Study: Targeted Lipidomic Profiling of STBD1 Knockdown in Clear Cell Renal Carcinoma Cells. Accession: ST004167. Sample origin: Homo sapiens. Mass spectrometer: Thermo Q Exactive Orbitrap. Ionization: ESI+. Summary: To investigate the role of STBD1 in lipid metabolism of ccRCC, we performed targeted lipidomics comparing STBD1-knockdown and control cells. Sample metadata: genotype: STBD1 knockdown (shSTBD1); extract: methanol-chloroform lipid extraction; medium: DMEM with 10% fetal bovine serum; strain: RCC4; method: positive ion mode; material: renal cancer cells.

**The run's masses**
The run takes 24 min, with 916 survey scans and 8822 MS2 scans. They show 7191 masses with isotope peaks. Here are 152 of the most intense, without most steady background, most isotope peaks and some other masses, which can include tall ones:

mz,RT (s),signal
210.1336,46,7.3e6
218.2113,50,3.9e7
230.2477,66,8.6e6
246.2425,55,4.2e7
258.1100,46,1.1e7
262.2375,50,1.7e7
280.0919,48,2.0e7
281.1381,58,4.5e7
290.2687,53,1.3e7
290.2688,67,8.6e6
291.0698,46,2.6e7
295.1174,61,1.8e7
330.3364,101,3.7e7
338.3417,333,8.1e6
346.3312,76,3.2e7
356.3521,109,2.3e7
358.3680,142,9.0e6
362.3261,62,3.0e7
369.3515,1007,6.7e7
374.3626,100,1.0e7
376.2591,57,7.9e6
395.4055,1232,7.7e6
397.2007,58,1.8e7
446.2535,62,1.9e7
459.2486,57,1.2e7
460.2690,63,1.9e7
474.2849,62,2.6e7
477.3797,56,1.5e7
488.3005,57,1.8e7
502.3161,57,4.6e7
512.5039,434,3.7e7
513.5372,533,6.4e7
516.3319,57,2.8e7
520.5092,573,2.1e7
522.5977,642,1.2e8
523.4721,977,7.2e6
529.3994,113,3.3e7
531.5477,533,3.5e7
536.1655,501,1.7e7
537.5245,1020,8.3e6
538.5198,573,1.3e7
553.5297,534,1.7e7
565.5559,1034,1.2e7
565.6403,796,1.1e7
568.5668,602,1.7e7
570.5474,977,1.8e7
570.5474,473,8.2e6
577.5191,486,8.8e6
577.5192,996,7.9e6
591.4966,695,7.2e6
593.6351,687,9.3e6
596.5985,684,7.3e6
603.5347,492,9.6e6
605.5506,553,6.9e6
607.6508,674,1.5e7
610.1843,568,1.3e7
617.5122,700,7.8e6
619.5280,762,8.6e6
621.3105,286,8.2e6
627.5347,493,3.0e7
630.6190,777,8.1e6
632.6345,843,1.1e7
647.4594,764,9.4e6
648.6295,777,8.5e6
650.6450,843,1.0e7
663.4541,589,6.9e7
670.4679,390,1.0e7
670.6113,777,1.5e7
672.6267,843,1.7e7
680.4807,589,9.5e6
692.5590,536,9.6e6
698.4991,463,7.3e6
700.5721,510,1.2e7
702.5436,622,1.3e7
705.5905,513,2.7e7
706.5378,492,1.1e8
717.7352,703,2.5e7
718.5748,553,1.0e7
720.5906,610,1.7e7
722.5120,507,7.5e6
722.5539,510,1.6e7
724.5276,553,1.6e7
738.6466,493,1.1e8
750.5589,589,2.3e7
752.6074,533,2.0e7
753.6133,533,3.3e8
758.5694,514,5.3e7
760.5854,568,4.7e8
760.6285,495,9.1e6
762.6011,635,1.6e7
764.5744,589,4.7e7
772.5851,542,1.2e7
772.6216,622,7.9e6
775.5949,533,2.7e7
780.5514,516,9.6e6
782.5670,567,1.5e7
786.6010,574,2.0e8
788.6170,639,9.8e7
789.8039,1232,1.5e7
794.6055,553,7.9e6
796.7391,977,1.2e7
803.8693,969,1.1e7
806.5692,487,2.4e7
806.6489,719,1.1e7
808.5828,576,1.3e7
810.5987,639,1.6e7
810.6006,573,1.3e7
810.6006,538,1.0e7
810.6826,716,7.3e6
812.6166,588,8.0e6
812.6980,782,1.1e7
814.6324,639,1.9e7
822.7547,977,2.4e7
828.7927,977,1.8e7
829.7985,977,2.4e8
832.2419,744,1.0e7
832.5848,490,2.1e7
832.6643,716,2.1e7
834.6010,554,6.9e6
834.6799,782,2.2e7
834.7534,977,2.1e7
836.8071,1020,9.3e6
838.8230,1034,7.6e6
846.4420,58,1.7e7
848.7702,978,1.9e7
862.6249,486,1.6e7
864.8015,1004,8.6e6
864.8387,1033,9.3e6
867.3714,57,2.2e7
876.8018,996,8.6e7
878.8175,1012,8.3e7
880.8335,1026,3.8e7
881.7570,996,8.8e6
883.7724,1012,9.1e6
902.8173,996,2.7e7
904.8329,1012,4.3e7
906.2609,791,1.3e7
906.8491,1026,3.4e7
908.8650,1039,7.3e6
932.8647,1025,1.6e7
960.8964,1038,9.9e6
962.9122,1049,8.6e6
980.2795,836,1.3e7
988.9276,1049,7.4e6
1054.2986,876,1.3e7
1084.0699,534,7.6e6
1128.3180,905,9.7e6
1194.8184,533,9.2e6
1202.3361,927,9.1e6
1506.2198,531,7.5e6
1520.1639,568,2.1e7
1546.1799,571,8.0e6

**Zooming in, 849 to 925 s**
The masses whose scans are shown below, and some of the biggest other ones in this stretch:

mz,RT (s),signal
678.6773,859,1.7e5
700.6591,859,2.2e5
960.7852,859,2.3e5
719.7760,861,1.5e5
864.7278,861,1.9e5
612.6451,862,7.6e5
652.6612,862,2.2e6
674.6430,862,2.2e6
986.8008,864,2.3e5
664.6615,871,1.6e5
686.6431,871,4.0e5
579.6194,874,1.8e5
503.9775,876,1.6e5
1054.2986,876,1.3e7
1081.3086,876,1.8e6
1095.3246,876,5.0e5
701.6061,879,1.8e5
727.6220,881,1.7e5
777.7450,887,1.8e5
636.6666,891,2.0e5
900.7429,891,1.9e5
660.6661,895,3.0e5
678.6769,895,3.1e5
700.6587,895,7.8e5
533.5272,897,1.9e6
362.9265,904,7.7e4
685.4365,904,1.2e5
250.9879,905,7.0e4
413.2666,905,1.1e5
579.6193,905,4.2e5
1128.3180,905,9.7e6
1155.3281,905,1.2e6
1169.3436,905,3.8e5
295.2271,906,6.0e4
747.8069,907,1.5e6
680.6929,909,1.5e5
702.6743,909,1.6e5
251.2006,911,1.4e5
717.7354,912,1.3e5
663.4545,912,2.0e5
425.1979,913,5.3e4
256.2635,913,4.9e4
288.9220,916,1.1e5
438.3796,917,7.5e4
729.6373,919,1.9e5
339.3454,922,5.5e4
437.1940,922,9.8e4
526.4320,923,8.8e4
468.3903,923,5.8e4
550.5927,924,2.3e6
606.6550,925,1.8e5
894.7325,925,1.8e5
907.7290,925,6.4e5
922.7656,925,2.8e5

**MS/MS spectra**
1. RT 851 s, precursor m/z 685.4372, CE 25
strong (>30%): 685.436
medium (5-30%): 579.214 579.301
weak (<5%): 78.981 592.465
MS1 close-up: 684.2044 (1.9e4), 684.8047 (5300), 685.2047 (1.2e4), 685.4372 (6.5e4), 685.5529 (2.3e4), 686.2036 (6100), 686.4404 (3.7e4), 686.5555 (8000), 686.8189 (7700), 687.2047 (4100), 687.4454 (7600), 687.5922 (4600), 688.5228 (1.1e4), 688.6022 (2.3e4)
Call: The ion is C42H63NaO4P+. This ion alone may not settle the call.

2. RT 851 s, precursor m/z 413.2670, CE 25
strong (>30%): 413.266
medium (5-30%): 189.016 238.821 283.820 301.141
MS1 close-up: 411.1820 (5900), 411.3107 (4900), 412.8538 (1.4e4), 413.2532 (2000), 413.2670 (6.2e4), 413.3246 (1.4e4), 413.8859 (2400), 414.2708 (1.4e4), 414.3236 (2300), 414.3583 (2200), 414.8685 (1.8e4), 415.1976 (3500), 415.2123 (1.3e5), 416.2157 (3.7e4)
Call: Best ion formula, uncertain: C24H38NaO4+.

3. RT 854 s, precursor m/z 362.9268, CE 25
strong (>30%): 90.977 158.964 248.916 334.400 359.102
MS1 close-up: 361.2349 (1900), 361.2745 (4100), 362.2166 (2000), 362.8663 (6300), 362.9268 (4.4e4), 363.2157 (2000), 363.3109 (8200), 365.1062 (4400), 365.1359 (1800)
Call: Likely salt cluster ion.

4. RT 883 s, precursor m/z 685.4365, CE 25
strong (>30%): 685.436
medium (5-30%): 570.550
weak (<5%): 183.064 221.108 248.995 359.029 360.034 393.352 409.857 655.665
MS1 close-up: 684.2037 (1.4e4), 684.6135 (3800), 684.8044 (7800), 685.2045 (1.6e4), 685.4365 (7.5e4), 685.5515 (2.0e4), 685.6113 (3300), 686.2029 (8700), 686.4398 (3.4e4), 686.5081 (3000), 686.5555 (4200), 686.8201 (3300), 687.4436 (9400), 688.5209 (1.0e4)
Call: The ion is C42H63NaO4P+. This ion alone may not settle the call.

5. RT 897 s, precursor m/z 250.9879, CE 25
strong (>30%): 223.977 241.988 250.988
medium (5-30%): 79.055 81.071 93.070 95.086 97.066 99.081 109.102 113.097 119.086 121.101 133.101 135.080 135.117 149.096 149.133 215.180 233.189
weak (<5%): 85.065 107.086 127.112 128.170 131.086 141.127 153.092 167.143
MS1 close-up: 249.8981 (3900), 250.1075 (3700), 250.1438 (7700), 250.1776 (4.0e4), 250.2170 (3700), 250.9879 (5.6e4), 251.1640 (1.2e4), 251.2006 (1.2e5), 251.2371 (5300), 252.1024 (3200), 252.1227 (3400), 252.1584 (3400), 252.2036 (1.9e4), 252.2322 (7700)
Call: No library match. No confident formula. Precursor loses HCN to 223.977. The spectrum may be mixed.

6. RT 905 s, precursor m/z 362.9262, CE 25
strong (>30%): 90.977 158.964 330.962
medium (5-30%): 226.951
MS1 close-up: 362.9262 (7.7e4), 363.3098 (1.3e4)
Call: Likely salt cluster ion.

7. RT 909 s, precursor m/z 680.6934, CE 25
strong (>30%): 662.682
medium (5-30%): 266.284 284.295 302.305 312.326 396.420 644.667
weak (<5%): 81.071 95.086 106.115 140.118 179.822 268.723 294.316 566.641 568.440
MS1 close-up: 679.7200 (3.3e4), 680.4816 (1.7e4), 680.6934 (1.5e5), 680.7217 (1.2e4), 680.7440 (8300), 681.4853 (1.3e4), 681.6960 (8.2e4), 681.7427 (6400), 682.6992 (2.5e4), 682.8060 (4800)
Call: Likely the lipid Cer 44:0;O2 (C44H89NO3, [M+H]+).
Fragment ions: 294.316: C20H40N+ | 662.682: C44H88NO2+ loss of H2O

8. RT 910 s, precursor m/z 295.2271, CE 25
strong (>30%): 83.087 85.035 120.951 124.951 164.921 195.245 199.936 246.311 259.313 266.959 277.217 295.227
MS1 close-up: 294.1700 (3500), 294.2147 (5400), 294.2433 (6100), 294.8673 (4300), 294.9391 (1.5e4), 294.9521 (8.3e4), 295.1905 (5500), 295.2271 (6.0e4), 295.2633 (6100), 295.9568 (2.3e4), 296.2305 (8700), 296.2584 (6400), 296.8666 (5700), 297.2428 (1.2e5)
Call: The ion is C18H31O3+. The spectrum may be mixed.

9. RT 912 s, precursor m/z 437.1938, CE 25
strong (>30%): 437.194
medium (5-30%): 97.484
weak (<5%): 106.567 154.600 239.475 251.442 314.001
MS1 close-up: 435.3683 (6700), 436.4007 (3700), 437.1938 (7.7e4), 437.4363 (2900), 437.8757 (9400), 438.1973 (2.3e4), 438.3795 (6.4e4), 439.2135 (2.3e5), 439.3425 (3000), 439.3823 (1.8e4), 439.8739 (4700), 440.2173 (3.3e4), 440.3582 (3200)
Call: Best ion formula, uncertain: C24H30NaO6+. This ion alone may not settle the call.

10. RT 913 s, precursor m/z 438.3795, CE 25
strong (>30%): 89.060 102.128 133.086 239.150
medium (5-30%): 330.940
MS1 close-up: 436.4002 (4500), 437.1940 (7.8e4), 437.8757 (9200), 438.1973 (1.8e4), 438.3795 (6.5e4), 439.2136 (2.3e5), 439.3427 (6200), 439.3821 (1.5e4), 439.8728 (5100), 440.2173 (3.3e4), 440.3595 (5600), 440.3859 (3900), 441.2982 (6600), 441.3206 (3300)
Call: Best ion formula, uncertain: C23H52NO6+.
Fragment ions: 239.150: C10H23O6+

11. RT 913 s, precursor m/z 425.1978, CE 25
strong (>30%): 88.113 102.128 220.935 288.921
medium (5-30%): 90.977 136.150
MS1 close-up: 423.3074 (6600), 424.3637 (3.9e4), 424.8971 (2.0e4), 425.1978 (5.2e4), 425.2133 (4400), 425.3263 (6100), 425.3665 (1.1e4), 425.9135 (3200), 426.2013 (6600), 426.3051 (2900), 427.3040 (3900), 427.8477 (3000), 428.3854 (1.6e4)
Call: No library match. No confident formula. Fragments with one fitting formula: 102.128 C6H16N+, 88.113 C5H14N+.

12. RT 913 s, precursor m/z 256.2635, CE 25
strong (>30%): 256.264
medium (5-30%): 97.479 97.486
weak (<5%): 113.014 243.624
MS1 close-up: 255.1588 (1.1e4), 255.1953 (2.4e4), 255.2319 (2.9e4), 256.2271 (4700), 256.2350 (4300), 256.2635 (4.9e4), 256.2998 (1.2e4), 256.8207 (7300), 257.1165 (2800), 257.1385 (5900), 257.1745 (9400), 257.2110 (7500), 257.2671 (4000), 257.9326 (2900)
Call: Best ion formula, uncertain: C16H34NO+. This ion alone may not settle the call.

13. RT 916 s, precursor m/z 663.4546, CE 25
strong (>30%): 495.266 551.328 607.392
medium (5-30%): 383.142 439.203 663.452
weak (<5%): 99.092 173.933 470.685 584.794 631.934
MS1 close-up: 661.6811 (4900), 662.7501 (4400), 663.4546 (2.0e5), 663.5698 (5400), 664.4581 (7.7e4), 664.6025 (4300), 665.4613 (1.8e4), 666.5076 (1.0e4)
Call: Best ion formula, uncertain: C42H64O4P+. This spectrum alone may not be enough to confirm it.

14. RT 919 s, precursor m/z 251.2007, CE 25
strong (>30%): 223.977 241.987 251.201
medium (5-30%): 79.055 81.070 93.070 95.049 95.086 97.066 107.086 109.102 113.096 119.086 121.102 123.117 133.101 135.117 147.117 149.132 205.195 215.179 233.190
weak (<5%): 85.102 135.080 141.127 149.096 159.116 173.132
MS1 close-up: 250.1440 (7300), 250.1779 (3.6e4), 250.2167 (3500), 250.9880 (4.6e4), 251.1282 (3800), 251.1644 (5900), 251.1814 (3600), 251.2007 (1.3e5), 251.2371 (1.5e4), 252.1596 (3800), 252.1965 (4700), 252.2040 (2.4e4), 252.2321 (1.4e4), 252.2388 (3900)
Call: The ion is C16H27O2+.

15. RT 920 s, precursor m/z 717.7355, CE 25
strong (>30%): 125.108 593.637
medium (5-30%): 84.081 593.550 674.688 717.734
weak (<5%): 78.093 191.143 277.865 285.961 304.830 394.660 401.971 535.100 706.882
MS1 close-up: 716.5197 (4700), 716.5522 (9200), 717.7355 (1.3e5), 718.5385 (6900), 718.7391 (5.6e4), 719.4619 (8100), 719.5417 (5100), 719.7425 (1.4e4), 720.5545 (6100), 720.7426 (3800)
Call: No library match. Candidate ion formulas, none certain: C46H93N4O+, score 0.17. Fragments with one fitting formula: 125.108 C7H13N2+, 84.081 C5H10N+.

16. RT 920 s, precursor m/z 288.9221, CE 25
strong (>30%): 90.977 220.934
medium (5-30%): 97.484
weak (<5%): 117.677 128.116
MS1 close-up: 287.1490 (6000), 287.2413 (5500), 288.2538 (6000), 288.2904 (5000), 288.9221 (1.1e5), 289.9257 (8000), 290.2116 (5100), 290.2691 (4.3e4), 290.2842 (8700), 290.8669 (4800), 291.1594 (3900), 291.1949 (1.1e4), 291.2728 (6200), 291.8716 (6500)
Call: Likely inorganic or metal-containing ion. A better scan would help confirm this.

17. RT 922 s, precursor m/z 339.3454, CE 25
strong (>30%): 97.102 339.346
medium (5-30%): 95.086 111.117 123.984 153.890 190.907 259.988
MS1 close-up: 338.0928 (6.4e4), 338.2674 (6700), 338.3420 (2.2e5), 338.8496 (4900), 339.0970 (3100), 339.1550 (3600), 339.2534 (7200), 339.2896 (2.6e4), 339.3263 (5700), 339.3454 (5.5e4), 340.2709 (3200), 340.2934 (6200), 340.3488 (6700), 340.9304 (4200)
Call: The ion is C22H44NO+. What was isolated is the M+1 isotope of that ion.

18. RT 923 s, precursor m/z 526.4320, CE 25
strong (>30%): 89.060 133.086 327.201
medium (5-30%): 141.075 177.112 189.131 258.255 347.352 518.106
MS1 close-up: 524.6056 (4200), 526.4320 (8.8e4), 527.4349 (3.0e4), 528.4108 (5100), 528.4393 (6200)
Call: Ion C27H60NO8+, likely [M+NH4]+ of C27H56O8; structure open. Likely class: Organooxygen compounds. A better scan would help confirm this.
Ranked candidates for C27H56O8 [M+NH4]+: CCCCCCCCCCCCCOCCOCCOCCOCCOCCOCCOCCO (0.27) | CC(C)CCCCCCCCCCOCCOCCOCCOCCOCCOCCOCCO (0.06) | CCCCCCCCCCCC(C)OCCOCCOCCOCCOCCOCCOCCO (in silico) (0.04) | not listed (0.63)

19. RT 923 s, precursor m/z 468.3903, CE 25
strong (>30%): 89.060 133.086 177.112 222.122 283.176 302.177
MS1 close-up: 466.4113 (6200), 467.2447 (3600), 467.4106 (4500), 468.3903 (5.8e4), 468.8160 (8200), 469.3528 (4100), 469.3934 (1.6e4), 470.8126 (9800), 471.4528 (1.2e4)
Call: Ion C24H54NO7+, likely [M+NH4]+ of C24H50O7; structure open.
Ranked candidates for C24H50O7 [M+NH4]+: Hexaethylene glycol monododecyl ether, CCCCCCCCCCCCOCCOCCOCCOCCOCCOCCO (0.15) | CCCCCCCCCCC(C)OCCOCCOCCOCCOCCOCCO (in silico) (0.05) | CCCCCCCC(CCCC)OCCOCCOCCOCCOCCOCCO (0.04) | not listed (0.76)
Fragment ions: 283.176: C12H27O7+

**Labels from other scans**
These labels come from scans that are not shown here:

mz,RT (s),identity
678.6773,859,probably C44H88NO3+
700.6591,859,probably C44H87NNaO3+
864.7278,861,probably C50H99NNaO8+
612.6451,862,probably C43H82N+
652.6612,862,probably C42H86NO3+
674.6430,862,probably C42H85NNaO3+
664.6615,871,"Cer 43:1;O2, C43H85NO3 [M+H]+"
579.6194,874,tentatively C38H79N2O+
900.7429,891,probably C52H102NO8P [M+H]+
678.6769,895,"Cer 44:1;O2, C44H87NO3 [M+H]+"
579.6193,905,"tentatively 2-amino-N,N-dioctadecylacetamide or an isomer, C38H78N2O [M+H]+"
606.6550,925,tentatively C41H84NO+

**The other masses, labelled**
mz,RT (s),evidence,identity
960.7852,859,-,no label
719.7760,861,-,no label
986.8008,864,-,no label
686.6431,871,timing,probably [M+Na]+ of the molecule that gives 664.6615 (Cer 43:1;O2)
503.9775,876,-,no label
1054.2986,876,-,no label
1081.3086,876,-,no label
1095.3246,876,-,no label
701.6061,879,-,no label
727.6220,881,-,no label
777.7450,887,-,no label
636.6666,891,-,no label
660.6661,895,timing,probably [M+H-H2O]+ of the molecule that gives 678.6769 (Cer 44:1;O2)
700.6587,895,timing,probably [M+Na]+ of the molecule that gives 678.6769 (Cer 44:1;O2)
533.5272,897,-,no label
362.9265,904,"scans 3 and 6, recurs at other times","probably a salt cluster ion (perhaps background, or a peak's tail)"
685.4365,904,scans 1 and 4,probably C42H63NaO4P+
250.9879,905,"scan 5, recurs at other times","no label (perhaps background, or a peak's tail)"
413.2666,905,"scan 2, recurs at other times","tentatively C24H38NaO4+ (perhaps background, or a peak's tail)"
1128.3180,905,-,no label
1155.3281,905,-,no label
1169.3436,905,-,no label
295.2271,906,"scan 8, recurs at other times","probably C18H31O3+ (the spectrum may be mixed) (perhaps background, or a peak's tail)"
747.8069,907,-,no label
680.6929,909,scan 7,"likely Cer 44:0;O2, C44H89NO3 [M+H]+"
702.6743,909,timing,probably [M+Na]+ of the molecule that gives 680.6929 (likely Cer 44:0;O2)
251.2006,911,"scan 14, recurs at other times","probably C16H27O2+ (perhaps background, or a peak's tail)"
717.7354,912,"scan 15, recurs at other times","no label (perhaps background, or a peak's tail)"
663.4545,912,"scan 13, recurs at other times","tentatively C42H64O4P+ (perhaps background, or a peak's tail)"
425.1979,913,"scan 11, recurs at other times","no label (perhaps background, or a peak's tail)"
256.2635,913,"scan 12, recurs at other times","tentatively C16H34NO+ (perhaps background, or a peak's tail)"
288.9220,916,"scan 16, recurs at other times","probably an inorganic or metal-containing ion (perhaps background, or a peak's tail)"
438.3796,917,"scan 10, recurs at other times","tentatively C23H52NO6+ (perhaps background, or a peak's tail)"
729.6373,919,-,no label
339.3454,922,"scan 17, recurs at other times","perhaps an isotope peak of C22H44NO+ (perhaps background, or a peak's tail)"
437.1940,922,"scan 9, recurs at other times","tentatively C24H30NaO6+ (perhaps background, or a peak's tail)"
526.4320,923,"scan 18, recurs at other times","probably C27H56O8 [M+NH4]+ (perhaps background, or a peak's tail)"
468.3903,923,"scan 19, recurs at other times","probably C24H50O7 [M+NH4]+ (perhaps background, or a peak's tail)"
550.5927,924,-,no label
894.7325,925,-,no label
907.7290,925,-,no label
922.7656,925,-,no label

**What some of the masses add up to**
- At 871 s, 2 masses probably come from one molecule, Cer 43:1;O2 (C43H85NO3): 664.6615 [M+H]+ and 686.6431 [M+Na]+.
- At 895 s, 3 masses probably come from one molecule, Cer 44:1;O2 (C44H87NO3): 678.6769 [M+H]+, 700.6587 [M+Na]+ and 660.6661 [M+H-H2O]+.
- At 909 s, 2 masses probably come from one molecule, likely Cer 44:0;O2 (C44H89NO3): 680.6929 [M+H]+ and 702.6743 [M+Na]+.